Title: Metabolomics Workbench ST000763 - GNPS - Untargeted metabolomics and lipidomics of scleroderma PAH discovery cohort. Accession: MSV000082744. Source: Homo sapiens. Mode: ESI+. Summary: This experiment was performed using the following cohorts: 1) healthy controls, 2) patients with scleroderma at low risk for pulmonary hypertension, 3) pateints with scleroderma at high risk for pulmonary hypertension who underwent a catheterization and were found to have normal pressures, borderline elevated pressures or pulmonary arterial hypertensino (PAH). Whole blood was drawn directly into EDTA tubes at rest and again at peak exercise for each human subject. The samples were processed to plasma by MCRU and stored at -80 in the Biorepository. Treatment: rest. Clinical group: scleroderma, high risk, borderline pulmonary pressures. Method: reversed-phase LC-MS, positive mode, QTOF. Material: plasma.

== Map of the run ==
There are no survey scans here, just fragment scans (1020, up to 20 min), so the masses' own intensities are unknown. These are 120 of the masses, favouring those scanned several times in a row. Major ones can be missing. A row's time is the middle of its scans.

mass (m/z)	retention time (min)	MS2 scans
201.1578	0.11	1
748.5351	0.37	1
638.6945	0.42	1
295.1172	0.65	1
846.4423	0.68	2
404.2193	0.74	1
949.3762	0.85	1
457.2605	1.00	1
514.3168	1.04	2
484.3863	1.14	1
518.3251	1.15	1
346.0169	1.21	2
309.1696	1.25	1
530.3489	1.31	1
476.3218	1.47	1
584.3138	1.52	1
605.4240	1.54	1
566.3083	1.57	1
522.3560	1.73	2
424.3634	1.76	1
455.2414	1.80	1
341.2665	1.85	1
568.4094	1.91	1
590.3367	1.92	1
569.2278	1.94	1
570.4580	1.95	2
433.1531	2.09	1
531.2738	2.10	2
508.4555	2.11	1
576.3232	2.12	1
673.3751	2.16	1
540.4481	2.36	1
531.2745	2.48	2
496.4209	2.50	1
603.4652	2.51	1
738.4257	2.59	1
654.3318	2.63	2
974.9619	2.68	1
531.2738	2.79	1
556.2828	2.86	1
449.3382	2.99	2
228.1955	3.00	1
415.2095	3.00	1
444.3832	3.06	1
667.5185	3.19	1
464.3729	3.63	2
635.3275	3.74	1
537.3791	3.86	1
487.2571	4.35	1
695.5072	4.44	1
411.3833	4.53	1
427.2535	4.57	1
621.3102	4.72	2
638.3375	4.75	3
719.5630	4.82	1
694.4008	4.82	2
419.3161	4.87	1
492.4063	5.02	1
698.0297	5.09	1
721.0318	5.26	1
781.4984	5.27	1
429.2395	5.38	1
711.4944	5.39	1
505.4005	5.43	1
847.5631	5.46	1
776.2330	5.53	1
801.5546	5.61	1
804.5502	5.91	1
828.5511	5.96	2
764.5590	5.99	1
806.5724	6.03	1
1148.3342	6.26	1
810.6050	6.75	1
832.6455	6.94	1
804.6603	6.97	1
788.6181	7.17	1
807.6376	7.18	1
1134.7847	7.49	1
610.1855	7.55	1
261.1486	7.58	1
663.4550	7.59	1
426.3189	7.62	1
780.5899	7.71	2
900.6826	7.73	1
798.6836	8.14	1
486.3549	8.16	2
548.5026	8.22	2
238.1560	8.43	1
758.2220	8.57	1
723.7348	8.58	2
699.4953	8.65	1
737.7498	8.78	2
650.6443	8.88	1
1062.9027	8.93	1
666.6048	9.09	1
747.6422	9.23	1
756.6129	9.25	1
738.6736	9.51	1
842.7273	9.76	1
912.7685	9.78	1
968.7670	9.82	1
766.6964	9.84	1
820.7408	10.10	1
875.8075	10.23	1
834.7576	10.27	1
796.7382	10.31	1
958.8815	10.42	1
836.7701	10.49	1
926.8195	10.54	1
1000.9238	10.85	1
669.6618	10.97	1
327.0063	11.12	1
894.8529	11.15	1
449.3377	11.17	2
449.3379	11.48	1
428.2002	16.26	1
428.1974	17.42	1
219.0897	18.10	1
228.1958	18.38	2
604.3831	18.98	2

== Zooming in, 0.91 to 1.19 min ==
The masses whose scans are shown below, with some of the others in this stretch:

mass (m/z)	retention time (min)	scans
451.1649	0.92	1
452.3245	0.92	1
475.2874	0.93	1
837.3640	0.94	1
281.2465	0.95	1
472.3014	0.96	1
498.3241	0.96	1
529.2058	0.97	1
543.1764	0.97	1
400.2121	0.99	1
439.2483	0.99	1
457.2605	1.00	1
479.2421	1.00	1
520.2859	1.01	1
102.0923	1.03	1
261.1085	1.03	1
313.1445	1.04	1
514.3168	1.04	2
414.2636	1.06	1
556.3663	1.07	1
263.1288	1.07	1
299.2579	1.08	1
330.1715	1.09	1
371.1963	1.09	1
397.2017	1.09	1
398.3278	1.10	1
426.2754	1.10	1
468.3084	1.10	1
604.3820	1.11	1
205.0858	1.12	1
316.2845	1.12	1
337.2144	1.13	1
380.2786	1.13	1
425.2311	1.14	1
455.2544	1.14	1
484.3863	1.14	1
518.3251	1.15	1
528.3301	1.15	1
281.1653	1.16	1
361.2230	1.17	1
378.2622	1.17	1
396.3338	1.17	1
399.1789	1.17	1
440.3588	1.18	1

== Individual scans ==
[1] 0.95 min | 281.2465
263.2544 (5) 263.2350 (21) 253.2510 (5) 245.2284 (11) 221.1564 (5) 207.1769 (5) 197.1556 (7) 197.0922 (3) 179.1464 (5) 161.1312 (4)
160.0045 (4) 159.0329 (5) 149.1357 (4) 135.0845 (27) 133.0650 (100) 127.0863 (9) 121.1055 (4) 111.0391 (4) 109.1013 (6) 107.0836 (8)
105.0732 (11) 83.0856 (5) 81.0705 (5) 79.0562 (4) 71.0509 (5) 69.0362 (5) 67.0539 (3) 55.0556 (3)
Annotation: Mass differences fit H2O to 263.2350. Low-mass fragments fit 109.1013 C8H13+. Ranked ion formulas (unconfirmed): C18H33O2+, score 0.19. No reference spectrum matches.

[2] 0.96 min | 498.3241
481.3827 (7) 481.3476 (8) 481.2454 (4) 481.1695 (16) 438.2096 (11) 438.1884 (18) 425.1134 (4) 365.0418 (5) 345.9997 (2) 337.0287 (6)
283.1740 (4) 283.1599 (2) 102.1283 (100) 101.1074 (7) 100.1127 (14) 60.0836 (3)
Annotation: Low-mass fragments fit 102.1283 C6H16N+, 101.1074 C5H13N2+, 100.1127 C6H14N+. No confident formula. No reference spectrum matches.

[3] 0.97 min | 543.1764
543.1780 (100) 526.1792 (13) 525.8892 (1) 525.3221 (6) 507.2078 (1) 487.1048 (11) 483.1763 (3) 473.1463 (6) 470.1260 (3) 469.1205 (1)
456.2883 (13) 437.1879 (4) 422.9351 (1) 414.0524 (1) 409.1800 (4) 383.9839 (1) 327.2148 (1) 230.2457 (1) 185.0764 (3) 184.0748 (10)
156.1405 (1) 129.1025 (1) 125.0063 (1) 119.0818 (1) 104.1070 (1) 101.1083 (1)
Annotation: Low-mass fragments fit 104.1070 C5H14NO+, 101.1083 C5H13N2+. No confident formula. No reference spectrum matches.

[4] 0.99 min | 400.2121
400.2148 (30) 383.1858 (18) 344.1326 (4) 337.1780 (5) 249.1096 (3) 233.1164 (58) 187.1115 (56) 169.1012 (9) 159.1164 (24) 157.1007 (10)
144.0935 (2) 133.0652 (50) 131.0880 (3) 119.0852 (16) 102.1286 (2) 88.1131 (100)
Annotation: Ion formula probably C23H30NO5+. Estimated probability 0.72.
Annotated peaks:
  400.2148 C23H30NO5+ precursor
  383.1858 C23H27O5+ loss of NH3
  233.1164 C14H17O3+
  187.1115 C13H15O+
  169.1012 C13H13+
  159.1164 C12H15+
  157.1007 C12H13+
  133.0652 C9H9O+
  119.0852 C9H11+

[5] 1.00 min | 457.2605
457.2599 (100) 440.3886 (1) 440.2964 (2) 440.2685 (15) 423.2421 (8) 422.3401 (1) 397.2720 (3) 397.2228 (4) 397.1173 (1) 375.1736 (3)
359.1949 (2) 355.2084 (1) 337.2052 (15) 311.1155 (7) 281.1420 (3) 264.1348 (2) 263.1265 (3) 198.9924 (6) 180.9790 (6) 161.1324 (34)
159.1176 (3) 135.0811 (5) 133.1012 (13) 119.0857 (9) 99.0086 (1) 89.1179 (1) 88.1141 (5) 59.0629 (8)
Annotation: Ion formula probably C25H34FN4O3+. This scan alone may not settle the call. Estimated probability 0.75.
Annotated peaks:
  457.2599 C25H34FN4O3+ precursor
  423.2421 C24H31N4O3+ loss of CH3F
  397.2228 C22H29N4O3+ loss of C3H5F
  311.1155 C16H15N4O3+
  281.1420 C13H18FN4O2+
  264.1348 C13H18N3O3+
  161.1324 C12H17+
  133.1012 C10H13+
  119.0857 C9H11+

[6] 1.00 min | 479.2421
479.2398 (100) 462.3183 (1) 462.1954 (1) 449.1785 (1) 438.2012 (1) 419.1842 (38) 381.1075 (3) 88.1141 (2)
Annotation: Ion formula probably C27H36NaO6+. This scan alone may not settle the call. Estimated probability 0.86.
Annotated peaks:
  479.2398 C27H36NaO6+ precursor
  419.1842 C24H28NaO5+ loss of C3H8O

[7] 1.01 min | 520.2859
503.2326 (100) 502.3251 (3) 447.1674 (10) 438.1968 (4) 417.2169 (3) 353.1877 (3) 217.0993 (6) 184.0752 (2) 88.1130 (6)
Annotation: Ion formula probably C28H35FN7O2+. This scan alone may not settle the call. Much of the strong signal is not assigned to this ion.

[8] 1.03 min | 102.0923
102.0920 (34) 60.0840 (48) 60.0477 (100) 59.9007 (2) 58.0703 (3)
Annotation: Ion formula probably C5H12NO+.

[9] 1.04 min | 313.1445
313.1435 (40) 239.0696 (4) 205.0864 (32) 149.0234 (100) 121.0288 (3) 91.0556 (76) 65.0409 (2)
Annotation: Likely Benzyl butyl phthalate, CCCCOC(=O)c1ccccc1C(=O)OCc1ccccc1 or a close isomer (C19H20O4, [M+H]+). Estimated probability 0.81.
Structure candidates for C19H20O4 [M+H]+, most likely first:
  Benzyl butyl phthalate, CCCCOC(=O)c1ccccc1C(=O)OCc1ccccc1: 45%
  none of these: 55%
Annotated peaks:
  313.1435 C19H21O4+ precursor
  239.0696 C15H11O3+ loss of C4H10O
  205.0864 C12H13O3+
  149.0234 C8H5O3+

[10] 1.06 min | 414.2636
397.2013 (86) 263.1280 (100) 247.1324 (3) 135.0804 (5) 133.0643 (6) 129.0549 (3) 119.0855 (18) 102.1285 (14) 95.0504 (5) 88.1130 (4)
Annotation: Low-mass fragments fit 119.0855 C9H11+, 102.1285 C6H16N+. No confident formula. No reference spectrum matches.

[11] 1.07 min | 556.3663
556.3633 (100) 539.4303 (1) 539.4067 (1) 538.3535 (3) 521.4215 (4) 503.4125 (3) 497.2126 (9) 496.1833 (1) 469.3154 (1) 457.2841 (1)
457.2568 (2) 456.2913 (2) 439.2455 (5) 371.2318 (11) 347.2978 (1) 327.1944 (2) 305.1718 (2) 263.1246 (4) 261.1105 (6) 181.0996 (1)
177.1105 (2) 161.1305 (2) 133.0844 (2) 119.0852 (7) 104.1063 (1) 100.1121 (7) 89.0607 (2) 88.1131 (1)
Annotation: Mass differences fit H2O to 538.3535. Low-mass fragments fit 119.0852 C9H11+, 104.1063 C5H14NO+, 100.1121 C6H14N+, 89.0607 C4H9O2+, 88.1131 C5H14N+. No confident formula. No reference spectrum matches.

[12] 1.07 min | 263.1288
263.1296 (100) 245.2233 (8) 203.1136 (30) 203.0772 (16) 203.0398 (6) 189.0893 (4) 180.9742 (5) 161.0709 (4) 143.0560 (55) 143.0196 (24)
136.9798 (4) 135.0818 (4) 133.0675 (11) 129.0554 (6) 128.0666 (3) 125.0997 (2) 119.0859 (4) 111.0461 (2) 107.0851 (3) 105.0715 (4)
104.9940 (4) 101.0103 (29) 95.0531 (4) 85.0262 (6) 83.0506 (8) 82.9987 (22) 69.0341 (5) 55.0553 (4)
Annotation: The ion is C15H19O4+. This scan alone may not settle the call. Much of the strong signal is not assigned to this ion.

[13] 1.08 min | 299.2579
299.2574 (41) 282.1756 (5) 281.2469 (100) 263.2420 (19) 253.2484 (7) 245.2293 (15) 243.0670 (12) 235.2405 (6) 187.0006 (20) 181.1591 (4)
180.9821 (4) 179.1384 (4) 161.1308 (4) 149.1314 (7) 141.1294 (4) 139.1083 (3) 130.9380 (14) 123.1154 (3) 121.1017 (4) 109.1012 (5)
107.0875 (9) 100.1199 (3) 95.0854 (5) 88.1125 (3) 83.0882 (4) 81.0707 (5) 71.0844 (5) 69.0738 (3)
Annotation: Ion formula probably C18H35O3+. This scan alone may not settle the call. Estimated probability 0.90.
Structure candidates for C18H34O3 [M+H]+, most likely first:
  FA 18:1+1O, CCCCCCCCC1OC1CCCCCCCC(=O)O: 23%
  10-Oxooctadecanoic acid, CCCCCCCCC(=O)CCCCCCCCC(=O)O: 14%
  4-Oxooctadecanoic acid, CCCCCCCCCCCCCCC(=O)CCC(=O)O: 3%
  none of these: 60%
Annotated peaks:
  299.2574 C18H35O3+ precursor
  281.2469 C18H33O2+ loss of H2O
  181.1591 C12H21O+
  109.1012 C8H13+
  95.0854 C7H11+
  81.0707 C6H9+

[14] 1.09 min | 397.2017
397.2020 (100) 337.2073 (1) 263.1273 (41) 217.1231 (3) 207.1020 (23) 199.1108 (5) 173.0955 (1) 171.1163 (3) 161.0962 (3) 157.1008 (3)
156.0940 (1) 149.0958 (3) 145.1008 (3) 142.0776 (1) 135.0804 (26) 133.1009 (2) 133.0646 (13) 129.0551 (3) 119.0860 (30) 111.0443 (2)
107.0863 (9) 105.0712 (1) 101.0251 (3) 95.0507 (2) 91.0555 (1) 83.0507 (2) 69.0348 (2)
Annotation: Ion formula probably C24H29O5+. Estimated probability 0.58.
Structure candidates for C24H30O6 [M+H-H2O]+, most likely first:
  Dimethyldibenzylidene sorbitol, Cc1ccc(C2OC3COC(c4ccc(C)c(C)c4)OC3C(C(O)CO)O2)cc1C: 10%
  Cc1cc(C)cc(C2OC3COC(c4cc(C)cc(C)c4)OC3C(C(O)CO)O2)c1: 3%
  none of these: 87%
Annotated peaks:
  397.2020 C24H29O5+ precursor
  263.1273 C15H19O4+
  217.1231 C14H17O2+
  207.1020 C12H15O3+
  199.1108 C14H15O+
  171.1163 C13H15+
  161.0962 C11H13O+
  157.1008 C12H13+
  149.0958 C10H13O+
  145.1008 C11H13+
  135.0804 C9H11O+
  133.1009 C10H13+
  133.0646 C9H9O+
  129.0551 C6H9O3+
  119.0860 C9H11+
  111.0443 C6H7O2+
  107.0863 C8H11+

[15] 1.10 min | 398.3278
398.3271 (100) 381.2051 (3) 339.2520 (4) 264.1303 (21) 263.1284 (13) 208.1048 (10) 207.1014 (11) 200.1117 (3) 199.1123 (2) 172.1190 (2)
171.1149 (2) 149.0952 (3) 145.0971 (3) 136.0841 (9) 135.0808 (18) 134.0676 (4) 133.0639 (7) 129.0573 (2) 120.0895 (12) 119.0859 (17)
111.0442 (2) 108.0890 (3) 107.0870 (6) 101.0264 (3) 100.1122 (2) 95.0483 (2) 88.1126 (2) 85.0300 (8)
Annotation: Ion formula probably C23H44NO4+.

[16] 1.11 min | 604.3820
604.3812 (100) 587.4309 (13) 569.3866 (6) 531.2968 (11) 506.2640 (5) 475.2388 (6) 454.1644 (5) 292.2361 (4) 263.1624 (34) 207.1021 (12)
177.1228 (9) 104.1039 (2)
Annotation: Ion formula probably C34H54NO8+. This scan alone may not settle the call.

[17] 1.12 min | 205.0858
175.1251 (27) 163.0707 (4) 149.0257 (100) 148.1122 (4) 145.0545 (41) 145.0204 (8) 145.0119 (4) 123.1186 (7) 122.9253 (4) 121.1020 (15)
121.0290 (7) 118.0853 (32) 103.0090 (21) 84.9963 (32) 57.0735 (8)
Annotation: The ion is C12H13O3+. Much of the strong signal is not assigned to this ion.

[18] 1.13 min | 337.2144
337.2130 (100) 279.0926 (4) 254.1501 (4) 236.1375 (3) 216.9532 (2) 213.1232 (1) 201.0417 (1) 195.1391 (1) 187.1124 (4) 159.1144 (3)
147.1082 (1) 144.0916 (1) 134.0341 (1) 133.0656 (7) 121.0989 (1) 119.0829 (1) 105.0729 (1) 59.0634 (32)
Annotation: Ion formula probably C18H34KO3+. This ion alone may not settle the call.

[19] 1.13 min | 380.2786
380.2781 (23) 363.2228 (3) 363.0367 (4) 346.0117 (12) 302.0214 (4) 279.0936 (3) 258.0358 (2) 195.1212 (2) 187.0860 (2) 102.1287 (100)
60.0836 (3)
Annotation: Ion formula probably C22H38NO4+. This scan alone may not settle the call. Estimated probability 0.72.
Structure candidates for C22H38NO4 [M]+, most likely first:
  CCC(C)(C)C(O)(C(=O)OCC[N+](CC)(CC)CC)c1ccc(OC)cc1: 11%
  none of these: 89%
Annotated peaks:
  380.2781 C22H38NO4+ precursor
  102.1287 C6H16N+

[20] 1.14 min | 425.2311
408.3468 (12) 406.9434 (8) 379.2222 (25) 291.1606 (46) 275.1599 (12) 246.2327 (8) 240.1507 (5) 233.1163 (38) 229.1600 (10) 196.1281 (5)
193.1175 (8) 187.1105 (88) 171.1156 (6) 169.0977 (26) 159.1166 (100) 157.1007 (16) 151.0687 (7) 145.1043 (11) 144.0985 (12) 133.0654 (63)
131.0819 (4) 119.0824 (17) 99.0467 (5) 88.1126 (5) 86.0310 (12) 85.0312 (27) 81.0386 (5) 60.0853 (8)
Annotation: Ion formula probably C26H33O5+. This scan alone may not settle the call. Estimated probability 0.70.
Annotated peaks:
  291.1606 C17H23O4+
  233.1163 C14H17O3+
  229.1600 C16H21O+
  159.1166 C12H15+
  157.1007 C12H13+
  133.0654 C9H9O+

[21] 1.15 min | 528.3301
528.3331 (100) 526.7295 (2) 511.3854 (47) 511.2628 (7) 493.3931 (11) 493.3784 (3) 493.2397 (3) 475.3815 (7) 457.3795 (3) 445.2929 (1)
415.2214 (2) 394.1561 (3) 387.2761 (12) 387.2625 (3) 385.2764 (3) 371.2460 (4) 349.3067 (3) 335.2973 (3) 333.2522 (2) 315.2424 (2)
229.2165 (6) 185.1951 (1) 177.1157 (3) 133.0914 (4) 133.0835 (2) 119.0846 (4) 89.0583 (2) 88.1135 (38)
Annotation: Ion formula probably C29H47NNaO6+.

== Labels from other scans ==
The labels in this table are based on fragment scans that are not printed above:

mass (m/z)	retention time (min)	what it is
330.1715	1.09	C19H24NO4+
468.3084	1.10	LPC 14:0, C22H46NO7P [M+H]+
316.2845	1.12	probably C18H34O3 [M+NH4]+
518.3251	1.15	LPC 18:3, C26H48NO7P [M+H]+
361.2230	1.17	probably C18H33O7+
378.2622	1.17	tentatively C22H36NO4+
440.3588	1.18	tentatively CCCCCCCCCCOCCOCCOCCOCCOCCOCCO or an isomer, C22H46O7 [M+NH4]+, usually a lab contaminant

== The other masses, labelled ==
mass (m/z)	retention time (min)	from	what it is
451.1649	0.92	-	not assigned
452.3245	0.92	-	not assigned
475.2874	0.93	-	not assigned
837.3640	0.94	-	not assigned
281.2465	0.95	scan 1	not assigned
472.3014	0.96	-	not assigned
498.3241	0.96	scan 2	not assigned
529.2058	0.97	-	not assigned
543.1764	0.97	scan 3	not assigned
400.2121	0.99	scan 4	tentatively C23H30NO5+
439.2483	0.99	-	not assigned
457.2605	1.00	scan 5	tentatively C25H34FN4O3+
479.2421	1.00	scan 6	tentatively C27H36NaO6+
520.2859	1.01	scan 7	tentatively C28H35FN7O2+ (the spectrum may be mixed)
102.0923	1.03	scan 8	tentatively C5H12NO+
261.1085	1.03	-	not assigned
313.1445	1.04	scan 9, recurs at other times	likely Benzyl butyl phthalate or an isomer, C19H20O4 [M+H]+, usually a lab contaminant (perhaps background, or a peak's tail)
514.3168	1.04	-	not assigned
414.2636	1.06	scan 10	not assigned
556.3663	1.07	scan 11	not assigned
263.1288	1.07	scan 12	probably C15H19O4+ (the spectrum may be mixed)
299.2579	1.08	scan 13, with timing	probably [M+H]+ of the molecule that gives 316.2845 (C18H34O3)
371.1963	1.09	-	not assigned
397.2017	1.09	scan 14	tentatively C24H29O5+
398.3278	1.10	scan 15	tentatively C23H44NO4+
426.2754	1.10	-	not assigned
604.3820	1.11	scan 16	tentatively C34H54NO8+
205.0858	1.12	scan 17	probably C12H13O3+ (the spectrum may be mixed)
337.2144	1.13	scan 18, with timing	probably [M+K]+ of the molecule that gives 316.2845 (C18H34O3)
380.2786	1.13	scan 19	tentatively C22H38NO4+
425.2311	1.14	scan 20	tentatively C26H33O5+
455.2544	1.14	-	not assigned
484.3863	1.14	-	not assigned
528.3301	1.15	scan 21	tentatively C29H47NNaO6+
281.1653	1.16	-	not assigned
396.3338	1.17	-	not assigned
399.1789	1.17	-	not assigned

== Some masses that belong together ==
- At 1.12 min, 3 masses probably come from one molecule, C18H34O3: 316.2845 [M+NH4]+, 299.2579 [M+H]+ and 337.2144 [M+K]+.